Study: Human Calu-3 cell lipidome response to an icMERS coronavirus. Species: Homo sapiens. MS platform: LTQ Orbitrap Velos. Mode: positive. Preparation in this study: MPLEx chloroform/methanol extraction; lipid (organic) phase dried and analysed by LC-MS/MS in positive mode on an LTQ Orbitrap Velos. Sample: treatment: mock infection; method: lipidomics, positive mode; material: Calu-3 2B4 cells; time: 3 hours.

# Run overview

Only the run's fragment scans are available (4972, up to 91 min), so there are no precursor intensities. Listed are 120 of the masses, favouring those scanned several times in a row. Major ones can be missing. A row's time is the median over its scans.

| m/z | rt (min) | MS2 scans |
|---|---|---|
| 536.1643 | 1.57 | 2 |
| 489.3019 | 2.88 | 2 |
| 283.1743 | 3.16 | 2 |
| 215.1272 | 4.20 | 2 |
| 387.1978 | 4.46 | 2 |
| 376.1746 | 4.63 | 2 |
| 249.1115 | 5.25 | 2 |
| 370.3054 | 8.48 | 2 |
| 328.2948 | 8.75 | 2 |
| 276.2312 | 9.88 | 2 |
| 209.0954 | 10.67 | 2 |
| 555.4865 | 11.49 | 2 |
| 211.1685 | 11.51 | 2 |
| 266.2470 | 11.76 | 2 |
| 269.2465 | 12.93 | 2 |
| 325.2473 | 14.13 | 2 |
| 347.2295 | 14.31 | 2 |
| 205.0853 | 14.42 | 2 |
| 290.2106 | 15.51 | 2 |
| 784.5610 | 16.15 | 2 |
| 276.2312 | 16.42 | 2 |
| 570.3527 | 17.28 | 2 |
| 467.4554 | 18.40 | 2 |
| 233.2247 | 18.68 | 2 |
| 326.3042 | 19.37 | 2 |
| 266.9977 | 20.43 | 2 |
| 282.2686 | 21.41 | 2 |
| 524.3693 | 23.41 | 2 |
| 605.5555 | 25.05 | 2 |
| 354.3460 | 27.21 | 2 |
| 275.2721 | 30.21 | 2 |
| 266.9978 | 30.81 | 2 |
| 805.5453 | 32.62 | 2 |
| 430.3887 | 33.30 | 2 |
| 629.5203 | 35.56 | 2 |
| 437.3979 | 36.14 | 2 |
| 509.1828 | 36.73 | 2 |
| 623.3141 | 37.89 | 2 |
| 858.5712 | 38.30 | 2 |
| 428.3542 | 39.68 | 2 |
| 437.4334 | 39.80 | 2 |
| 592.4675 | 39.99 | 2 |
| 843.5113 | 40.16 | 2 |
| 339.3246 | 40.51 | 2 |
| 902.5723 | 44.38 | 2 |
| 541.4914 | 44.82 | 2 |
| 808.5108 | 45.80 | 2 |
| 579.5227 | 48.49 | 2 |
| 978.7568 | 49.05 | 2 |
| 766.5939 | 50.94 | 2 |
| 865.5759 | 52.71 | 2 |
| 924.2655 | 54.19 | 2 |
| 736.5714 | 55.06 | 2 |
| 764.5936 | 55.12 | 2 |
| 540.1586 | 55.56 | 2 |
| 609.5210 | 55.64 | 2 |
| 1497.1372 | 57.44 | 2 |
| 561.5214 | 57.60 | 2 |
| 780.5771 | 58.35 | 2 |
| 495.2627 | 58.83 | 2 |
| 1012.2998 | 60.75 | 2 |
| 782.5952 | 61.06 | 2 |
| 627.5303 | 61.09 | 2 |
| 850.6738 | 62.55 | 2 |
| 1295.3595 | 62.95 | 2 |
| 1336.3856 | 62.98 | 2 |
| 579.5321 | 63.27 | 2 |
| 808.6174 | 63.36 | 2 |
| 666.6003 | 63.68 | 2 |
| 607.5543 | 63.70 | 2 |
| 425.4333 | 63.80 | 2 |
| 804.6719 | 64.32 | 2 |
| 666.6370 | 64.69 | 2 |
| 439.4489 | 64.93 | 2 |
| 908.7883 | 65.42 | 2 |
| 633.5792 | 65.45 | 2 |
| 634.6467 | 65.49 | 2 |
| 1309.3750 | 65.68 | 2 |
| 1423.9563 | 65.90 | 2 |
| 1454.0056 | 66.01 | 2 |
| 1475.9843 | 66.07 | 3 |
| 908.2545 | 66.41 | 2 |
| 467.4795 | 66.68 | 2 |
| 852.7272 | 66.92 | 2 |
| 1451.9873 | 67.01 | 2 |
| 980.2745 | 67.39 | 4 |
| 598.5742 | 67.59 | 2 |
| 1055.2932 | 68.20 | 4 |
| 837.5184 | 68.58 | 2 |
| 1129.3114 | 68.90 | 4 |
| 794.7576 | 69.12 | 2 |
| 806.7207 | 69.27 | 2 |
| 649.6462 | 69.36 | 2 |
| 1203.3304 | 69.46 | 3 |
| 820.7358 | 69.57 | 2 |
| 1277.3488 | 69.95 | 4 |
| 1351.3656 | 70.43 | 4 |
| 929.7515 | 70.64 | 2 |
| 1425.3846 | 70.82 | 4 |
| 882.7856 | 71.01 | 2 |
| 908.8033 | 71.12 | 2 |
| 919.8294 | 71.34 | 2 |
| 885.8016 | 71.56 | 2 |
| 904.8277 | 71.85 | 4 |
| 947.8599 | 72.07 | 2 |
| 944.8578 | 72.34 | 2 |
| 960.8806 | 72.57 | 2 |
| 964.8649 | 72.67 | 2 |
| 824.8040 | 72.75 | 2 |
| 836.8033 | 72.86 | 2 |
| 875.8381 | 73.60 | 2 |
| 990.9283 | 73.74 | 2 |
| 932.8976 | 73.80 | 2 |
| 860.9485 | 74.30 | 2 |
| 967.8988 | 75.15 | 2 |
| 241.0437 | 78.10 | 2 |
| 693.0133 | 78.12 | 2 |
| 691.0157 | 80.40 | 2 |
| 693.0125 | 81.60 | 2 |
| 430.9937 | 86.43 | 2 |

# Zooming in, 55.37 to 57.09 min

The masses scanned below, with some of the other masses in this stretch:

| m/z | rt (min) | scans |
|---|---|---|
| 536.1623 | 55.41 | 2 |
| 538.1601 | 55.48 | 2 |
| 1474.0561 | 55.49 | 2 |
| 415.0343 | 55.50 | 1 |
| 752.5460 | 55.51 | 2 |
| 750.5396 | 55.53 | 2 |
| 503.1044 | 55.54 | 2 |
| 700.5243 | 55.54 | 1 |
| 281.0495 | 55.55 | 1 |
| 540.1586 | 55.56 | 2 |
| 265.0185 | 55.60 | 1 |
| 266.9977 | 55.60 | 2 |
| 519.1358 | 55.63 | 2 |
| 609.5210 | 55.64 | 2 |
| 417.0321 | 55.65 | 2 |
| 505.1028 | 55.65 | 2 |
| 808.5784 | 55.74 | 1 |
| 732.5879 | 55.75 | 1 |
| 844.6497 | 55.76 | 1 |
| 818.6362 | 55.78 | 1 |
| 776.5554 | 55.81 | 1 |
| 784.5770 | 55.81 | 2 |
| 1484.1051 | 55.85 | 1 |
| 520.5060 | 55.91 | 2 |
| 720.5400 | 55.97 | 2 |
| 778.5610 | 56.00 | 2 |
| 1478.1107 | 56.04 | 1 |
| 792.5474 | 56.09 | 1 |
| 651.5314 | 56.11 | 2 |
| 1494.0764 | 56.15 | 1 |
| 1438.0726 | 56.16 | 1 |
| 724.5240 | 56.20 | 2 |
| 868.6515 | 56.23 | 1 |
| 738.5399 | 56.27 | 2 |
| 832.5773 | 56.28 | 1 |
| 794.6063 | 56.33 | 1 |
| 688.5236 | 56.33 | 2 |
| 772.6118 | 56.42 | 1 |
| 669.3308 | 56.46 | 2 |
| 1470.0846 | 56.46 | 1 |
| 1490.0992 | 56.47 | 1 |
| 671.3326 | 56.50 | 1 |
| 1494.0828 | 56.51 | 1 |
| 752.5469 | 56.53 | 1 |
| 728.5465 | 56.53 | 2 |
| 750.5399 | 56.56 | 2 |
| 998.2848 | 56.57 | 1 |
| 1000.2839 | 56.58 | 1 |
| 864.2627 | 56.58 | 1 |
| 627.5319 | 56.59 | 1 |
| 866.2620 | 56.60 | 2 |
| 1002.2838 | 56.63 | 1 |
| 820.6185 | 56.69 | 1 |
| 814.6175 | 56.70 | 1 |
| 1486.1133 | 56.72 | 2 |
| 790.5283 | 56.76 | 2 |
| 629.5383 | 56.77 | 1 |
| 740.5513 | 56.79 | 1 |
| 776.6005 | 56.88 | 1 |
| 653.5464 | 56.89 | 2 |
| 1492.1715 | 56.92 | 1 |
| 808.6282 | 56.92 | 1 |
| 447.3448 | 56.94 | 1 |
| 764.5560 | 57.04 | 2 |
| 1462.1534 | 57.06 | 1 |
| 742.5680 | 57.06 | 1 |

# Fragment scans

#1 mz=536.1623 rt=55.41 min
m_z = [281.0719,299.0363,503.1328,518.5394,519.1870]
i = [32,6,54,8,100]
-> Likely siloxane background ion. A better scan would help confirm this.

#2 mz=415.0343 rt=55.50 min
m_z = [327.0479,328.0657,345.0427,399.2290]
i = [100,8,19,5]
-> Likely inorganic or metal-containing ion. A better scan would help confirm this.

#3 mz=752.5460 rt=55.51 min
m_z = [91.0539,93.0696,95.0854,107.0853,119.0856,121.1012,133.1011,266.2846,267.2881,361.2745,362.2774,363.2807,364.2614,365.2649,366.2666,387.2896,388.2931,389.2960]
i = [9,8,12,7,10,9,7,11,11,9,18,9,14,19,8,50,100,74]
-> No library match. Formula: undetermined. By mass alone: 133.1011 C10H13+, 121.1012 C9H13+, 119.0856 C9H11+, 107.0853 C8H11+, 95.0854 C7H11+, 93.0696 C7H9+, 91.0539 C7H7+.

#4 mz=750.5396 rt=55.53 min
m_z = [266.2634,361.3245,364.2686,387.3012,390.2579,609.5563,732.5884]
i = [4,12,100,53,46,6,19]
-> Composition C43H77NO7P+; not identified further.

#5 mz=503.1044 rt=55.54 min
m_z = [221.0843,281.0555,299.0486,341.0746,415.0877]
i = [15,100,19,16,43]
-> Likely siloxane background ion. A better scan would help confirm this.

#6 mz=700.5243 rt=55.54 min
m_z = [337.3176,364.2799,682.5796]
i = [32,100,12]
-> Composition C39H75NO7P+; not identified further. A better scan would help confirm this.

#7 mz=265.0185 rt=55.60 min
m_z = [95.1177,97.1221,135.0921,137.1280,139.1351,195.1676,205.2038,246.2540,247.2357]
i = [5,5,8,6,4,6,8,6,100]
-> Likely inorganic or metal-containing ion. A better scan would help confirm this.

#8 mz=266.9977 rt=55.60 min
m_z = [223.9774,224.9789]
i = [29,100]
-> Likely inorganic or metal-containing ion. A better scan would help confirm this.

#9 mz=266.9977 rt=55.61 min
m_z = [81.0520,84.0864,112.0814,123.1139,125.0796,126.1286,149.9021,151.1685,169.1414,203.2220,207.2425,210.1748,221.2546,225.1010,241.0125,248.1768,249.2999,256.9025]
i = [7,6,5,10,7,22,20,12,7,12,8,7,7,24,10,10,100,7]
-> Likely inorganic or metal-containing ion. A better scan would help confirm this.

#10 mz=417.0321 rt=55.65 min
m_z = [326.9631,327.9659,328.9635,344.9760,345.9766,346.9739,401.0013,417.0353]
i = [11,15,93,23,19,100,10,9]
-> Likely inorganic or metal-containing ion.

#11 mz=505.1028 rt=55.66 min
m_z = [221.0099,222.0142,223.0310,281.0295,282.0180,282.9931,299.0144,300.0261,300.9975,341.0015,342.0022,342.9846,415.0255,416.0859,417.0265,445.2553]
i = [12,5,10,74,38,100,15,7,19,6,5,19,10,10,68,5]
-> Likely siloxane background ion. A better scan would help confirm this.

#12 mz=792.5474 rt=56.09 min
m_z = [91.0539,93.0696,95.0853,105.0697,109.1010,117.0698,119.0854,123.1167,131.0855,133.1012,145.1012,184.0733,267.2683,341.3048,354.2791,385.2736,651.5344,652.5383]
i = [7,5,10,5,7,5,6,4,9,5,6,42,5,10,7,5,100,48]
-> Composition C45H79NO8P+; not identified further.
Peaks:
- m/z 651.5344 C43H71O4+
- m/z 385.2736 C25H37O3+
- m/z 354.2791 C24H36NO+
- m/z 341.3048 C21H41O3+
- m/z 267.2683 C18H35O+
- m/z 184.0733 C5H15NO4P+
- m/z 145.1012 C11H13+
- m/z 133.1012 C10H13+
- m/z 131.0855 C10H11+
- m/z 123.1167 C9H15+
- m/z 119.0854 C9H11+
- m/z 117.0698 C9H9+
- m/z 109.1010 C8H13+
- m/z 105.0697 C8H9+
- m/z 95.0853 C7H11+
- m/z 93.0696 C7H9+
- m/z 91.0539 C7H7+

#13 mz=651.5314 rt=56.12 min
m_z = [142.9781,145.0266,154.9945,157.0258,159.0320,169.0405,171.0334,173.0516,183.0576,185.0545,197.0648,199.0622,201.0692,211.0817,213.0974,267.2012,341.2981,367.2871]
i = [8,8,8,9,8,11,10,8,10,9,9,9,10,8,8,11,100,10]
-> Best ion formula, uncertain: C43H71O4+. A better scan would help confirm this. Some main peaks are unassigned, so the spectrum may be mixed.

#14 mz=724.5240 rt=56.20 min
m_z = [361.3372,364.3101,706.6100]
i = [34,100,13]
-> Composition C41H75NO7P+; not identified further. Likely class: Glycerophospholipids. A better scan would help confirm this.

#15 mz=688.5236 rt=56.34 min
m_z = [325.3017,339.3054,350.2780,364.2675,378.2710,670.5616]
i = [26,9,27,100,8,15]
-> Composition C38H75NO7P+; not identified further. A better scan would help confirm this.

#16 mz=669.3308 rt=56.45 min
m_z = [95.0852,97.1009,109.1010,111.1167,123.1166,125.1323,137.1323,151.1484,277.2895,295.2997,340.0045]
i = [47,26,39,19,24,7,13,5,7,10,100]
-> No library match. Formula: undetermined. By mass alone: 151.1484 C11H19+, 137.1323 C10H17+, 125.1323 C9H17+, 123.1166 C9H15+, 111.1167 C8H15+, 109.1010 C8H13+, 97.1009 C7H13+, 95.0852 C7H11+.

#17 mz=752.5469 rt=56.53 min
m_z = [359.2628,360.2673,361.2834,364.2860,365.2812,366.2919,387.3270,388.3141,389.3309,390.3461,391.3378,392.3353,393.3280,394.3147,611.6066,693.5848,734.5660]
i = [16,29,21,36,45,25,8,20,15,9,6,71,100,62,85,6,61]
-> Composition C43H77NO7P+; not identified further. The selected precursor is its M+2 isotope peak.

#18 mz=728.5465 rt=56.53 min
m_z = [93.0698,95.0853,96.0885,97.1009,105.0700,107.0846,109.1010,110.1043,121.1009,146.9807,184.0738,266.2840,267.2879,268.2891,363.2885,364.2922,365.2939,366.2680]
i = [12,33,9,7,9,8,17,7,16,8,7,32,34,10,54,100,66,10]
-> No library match. Formula: undetermined. By mass alone: 121.1009 C9H13+, 109.1010 C8H13+, 105.0700 C8H9+, 97.1009 C7H13+, 95.0853 C7H11+, 93.0698 C7H9+.

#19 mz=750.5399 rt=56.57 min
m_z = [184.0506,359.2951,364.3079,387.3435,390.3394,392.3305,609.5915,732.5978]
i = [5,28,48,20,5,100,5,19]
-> Best ion formula, uncertain: C43H77NO7P+. A better scan would help confirm this.
Peaks:
- m/z 392.3305 C28H42N+
- m/z 359.2951 C24H39O2+

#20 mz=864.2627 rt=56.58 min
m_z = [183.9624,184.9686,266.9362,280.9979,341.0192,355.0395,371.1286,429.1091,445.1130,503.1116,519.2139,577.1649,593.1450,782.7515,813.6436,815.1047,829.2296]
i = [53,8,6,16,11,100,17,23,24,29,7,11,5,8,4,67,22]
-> Likely siloxane background ion. A better scan would help confirm this.

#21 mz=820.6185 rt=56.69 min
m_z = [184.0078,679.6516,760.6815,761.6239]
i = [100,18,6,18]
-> Best ion formula, uncertain: C48H87NO7P+. A better scan would help confirm this.

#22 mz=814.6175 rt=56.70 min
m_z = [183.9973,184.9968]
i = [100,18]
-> Best ion formula, uncertain: C46H87NO8P+. The selected precursor is its M+2 isotope peak.

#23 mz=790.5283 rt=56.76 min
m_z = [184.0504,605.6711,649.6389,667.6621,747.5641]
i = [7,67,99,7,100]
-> Best ion formula, uncertain: C43H78NNaO8P+. A better scan would help confirm this. Some main peaks are unassigned, so the spectrum may be mixed.

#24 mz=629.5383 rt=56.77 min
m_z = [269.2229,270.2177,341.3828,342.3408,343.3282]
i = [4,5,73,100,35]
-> Best ion formula, uncertain: C41H71O4+. The selected precursor is its M+2 isotope peak.

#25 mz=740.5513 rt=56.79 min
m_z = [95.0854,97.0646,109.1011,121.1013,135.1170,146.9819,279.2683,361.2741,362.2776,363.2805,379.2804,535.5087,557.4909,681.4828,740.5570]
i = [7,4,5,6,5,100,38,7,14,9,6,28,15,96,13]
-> Ion C40H80NNaO7P+, likely [M+Na]+ of C40H80NO7P; structure open. Likely class: Glycerophospholipids.
Peaks:
- m/z 740.5570 precursor
- m/z 681.4828 C37H71NaO7P+ (C3H9N lost)
- m/z 535.5087 C35H67O3+
- m/z 379.2804 C21H40NaO4+
- m/z 361.2741 C23H37O3+
- m/z 279.2683 C19H35O+
- m/z 146.9819 C2H5NaO4P+
- m/z 135.1170 C10H15+
- m/z 121.1013 C9H13+
- m/z 109.1011 C8H13+
- m/z 97.0646 C6H9O+
- m/z 95.0854 C7H11+

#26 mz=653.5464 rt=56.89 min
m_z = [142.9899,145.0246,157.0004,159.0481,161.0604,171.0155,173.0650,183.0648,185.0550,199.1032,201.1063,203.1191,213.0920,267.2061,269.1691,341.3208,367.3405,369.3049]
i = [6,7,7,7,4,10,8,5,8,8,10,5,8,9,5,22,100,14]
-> Composition C43H73O4+; not identified further. A better scan would help confirm this. Some main peaks are unassigned, so the spectrum may be mixed.

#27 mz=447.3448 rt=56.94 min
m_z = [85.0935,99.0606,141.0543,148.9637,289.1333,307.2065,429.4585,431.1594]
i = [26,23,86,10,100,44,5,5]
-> Best ion formula, uncertain: C28H47O4+. A better scan would help confirm this. Some main peaks are unassigned, so the spectrum may be mixed.

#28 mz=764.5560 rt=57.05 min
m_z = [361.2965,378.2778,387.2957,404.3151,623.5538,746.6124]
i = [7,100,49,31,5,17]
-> Probably PC O-36:6, C44H78NO7P, as [M+H]+.
Peaks:
- m/z 623.5538 C39H76O3P+
- m/z 404.3151 C25H42NO3+

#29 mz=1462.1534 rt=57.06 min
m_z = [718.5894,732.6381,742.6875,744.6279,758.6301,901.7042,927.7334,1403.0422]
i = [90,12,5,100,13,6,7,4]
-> Composition C80H164N2NaO14P2+; not identified further. Another ion of the same compound would help confirm this. Some main peaks are unassigned, so the spectrum may be mixed.

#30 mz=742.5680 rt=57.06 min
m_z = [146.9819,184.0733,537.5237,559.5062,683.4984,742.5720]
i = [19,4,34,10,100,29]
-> Ion C40H82NNaO7P+, likely [M+Na]+ of C40H82NO7P; structure open.
Peaks:
- m/z 742.5720 precursor
- m/z 683.4984 C37H73NaO7P+ (C3H9N lost)
- m/z 537.5237 C35H69O3+
- m/z 146.9819 C2H5NaO4P+

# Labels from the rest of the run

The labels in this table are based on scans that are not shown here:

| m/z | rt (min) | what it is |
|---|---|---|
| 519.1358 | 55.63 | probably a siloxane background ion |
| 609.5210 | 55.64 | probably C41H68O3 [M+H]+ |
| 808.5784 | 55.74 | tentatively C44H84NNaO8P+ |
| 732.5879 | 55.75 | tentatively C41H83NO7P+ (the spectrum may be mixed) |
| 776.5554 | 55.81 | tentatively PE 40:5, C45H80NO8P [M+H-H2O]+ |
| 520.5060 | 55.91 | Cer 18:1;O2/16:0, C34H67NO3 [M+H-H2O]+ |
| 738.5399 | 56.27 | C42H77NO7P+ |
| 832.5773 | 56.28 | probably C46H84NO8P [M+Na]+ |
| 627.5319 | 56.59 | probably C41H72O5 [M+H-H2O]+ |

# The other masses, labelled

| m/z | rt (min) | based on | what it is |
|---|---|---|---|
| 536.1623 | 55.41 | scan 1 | probably a siloxane background ion |
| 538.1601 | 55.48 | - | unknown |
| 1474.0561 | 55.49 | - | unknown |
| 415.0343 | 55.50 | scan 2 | probably an inorganic or metal-containing ion |
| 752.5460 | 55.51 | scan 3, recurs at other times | unknown (perhaps background, or a peak's tail) |
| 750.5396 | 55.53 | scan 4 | probably C43H77NO7P+ |
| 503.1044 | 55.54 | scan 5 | probably a siloxane background ion |
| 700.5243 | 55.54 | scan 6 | probably C39H75NO7P+ |
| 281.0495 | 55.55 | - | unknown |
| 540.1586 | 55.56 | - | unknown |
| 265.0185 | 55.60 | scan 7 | probably an inorganic or metal-containing ion |
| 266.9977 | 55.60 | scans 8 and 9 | probably an inorganic or metal-containing ion |
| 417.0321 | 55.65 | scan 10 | probably an inorganic or metal-containing ion |
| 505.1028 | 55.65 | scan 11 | probably a siloxane background ion |
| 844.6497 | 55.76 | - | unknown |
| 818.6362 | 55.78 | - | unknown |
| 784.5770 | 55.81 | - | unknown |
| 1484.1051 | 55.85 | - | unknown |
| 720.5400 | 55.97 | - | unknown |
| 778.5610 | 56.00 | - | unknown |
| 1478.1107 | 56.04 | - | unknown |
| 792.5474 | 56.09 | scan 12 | C45H79NO8P+ |
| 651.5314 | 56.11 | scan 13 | tentatively C43H71O4+ (the spectrum may be mixed) |
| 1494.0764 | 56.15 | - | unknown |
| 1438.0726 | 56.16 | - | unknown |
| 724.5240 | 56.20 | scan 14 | probably C41H75NO7P+ |
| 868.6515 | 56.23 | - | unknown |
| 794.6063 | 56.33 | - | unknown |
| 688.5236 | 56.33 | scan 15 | probably C38H75NO7P+ |
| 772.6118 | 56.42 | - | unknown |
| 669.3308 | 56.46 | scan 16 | unknown |
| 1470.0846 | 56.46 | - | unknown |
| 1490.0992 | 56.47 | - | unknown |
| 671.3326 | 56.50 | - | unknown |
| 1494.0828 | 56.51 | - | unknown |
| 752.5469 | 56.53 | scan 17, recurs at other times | perhaps an isotope peak of C43H77NO7P+ (perhaps background, or a peak's tail) |
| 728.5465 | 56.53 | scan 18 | unknown |
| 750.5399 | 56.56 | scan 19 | tentatively C43H77NO7P+ |
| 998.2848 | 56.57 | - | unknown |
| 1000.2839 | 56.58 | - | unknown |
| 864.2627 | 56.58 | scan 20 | probably a siloxane background ion |
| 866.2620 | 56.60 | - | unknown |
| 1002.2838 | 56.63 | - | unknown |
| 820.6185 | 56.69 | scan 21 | tentatively C48H87NO7P+ |
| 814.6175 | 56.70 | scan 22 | perhaps an isotope peak of C46H87NO8P+ |
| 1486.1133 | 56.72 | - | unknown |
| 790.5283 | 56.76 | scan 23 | tentatively C43H78NNaO8P+ (the spectrum may be mixed) |
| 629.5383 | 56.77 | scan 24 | perhaps an isotope peak of C41H71O4+ |
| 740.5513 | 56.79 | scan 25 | probably C40H80NO7P [M+Na]+ |
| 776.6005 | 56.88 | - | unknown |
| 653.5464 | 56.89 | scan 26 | probably C43H73O4+ (the spectrum may be mixed) |
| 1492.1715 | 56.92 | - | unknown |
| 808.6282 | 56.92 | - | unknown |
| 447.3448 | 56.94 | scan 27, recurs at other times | tentatively C28H47O4+ (the spectrum may be mixed) (perhaps background, or a peak's tail) |
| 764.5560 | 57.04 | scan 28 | likely PC O-36:6, C44H78NO7P [M+H]+ |
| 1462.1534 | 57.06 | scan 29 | probably C80H164N2NaO14P2+ (the spectrum may be mixed) |
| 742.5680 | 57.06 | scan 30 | probably C40H82NO7P [M+Na]+ |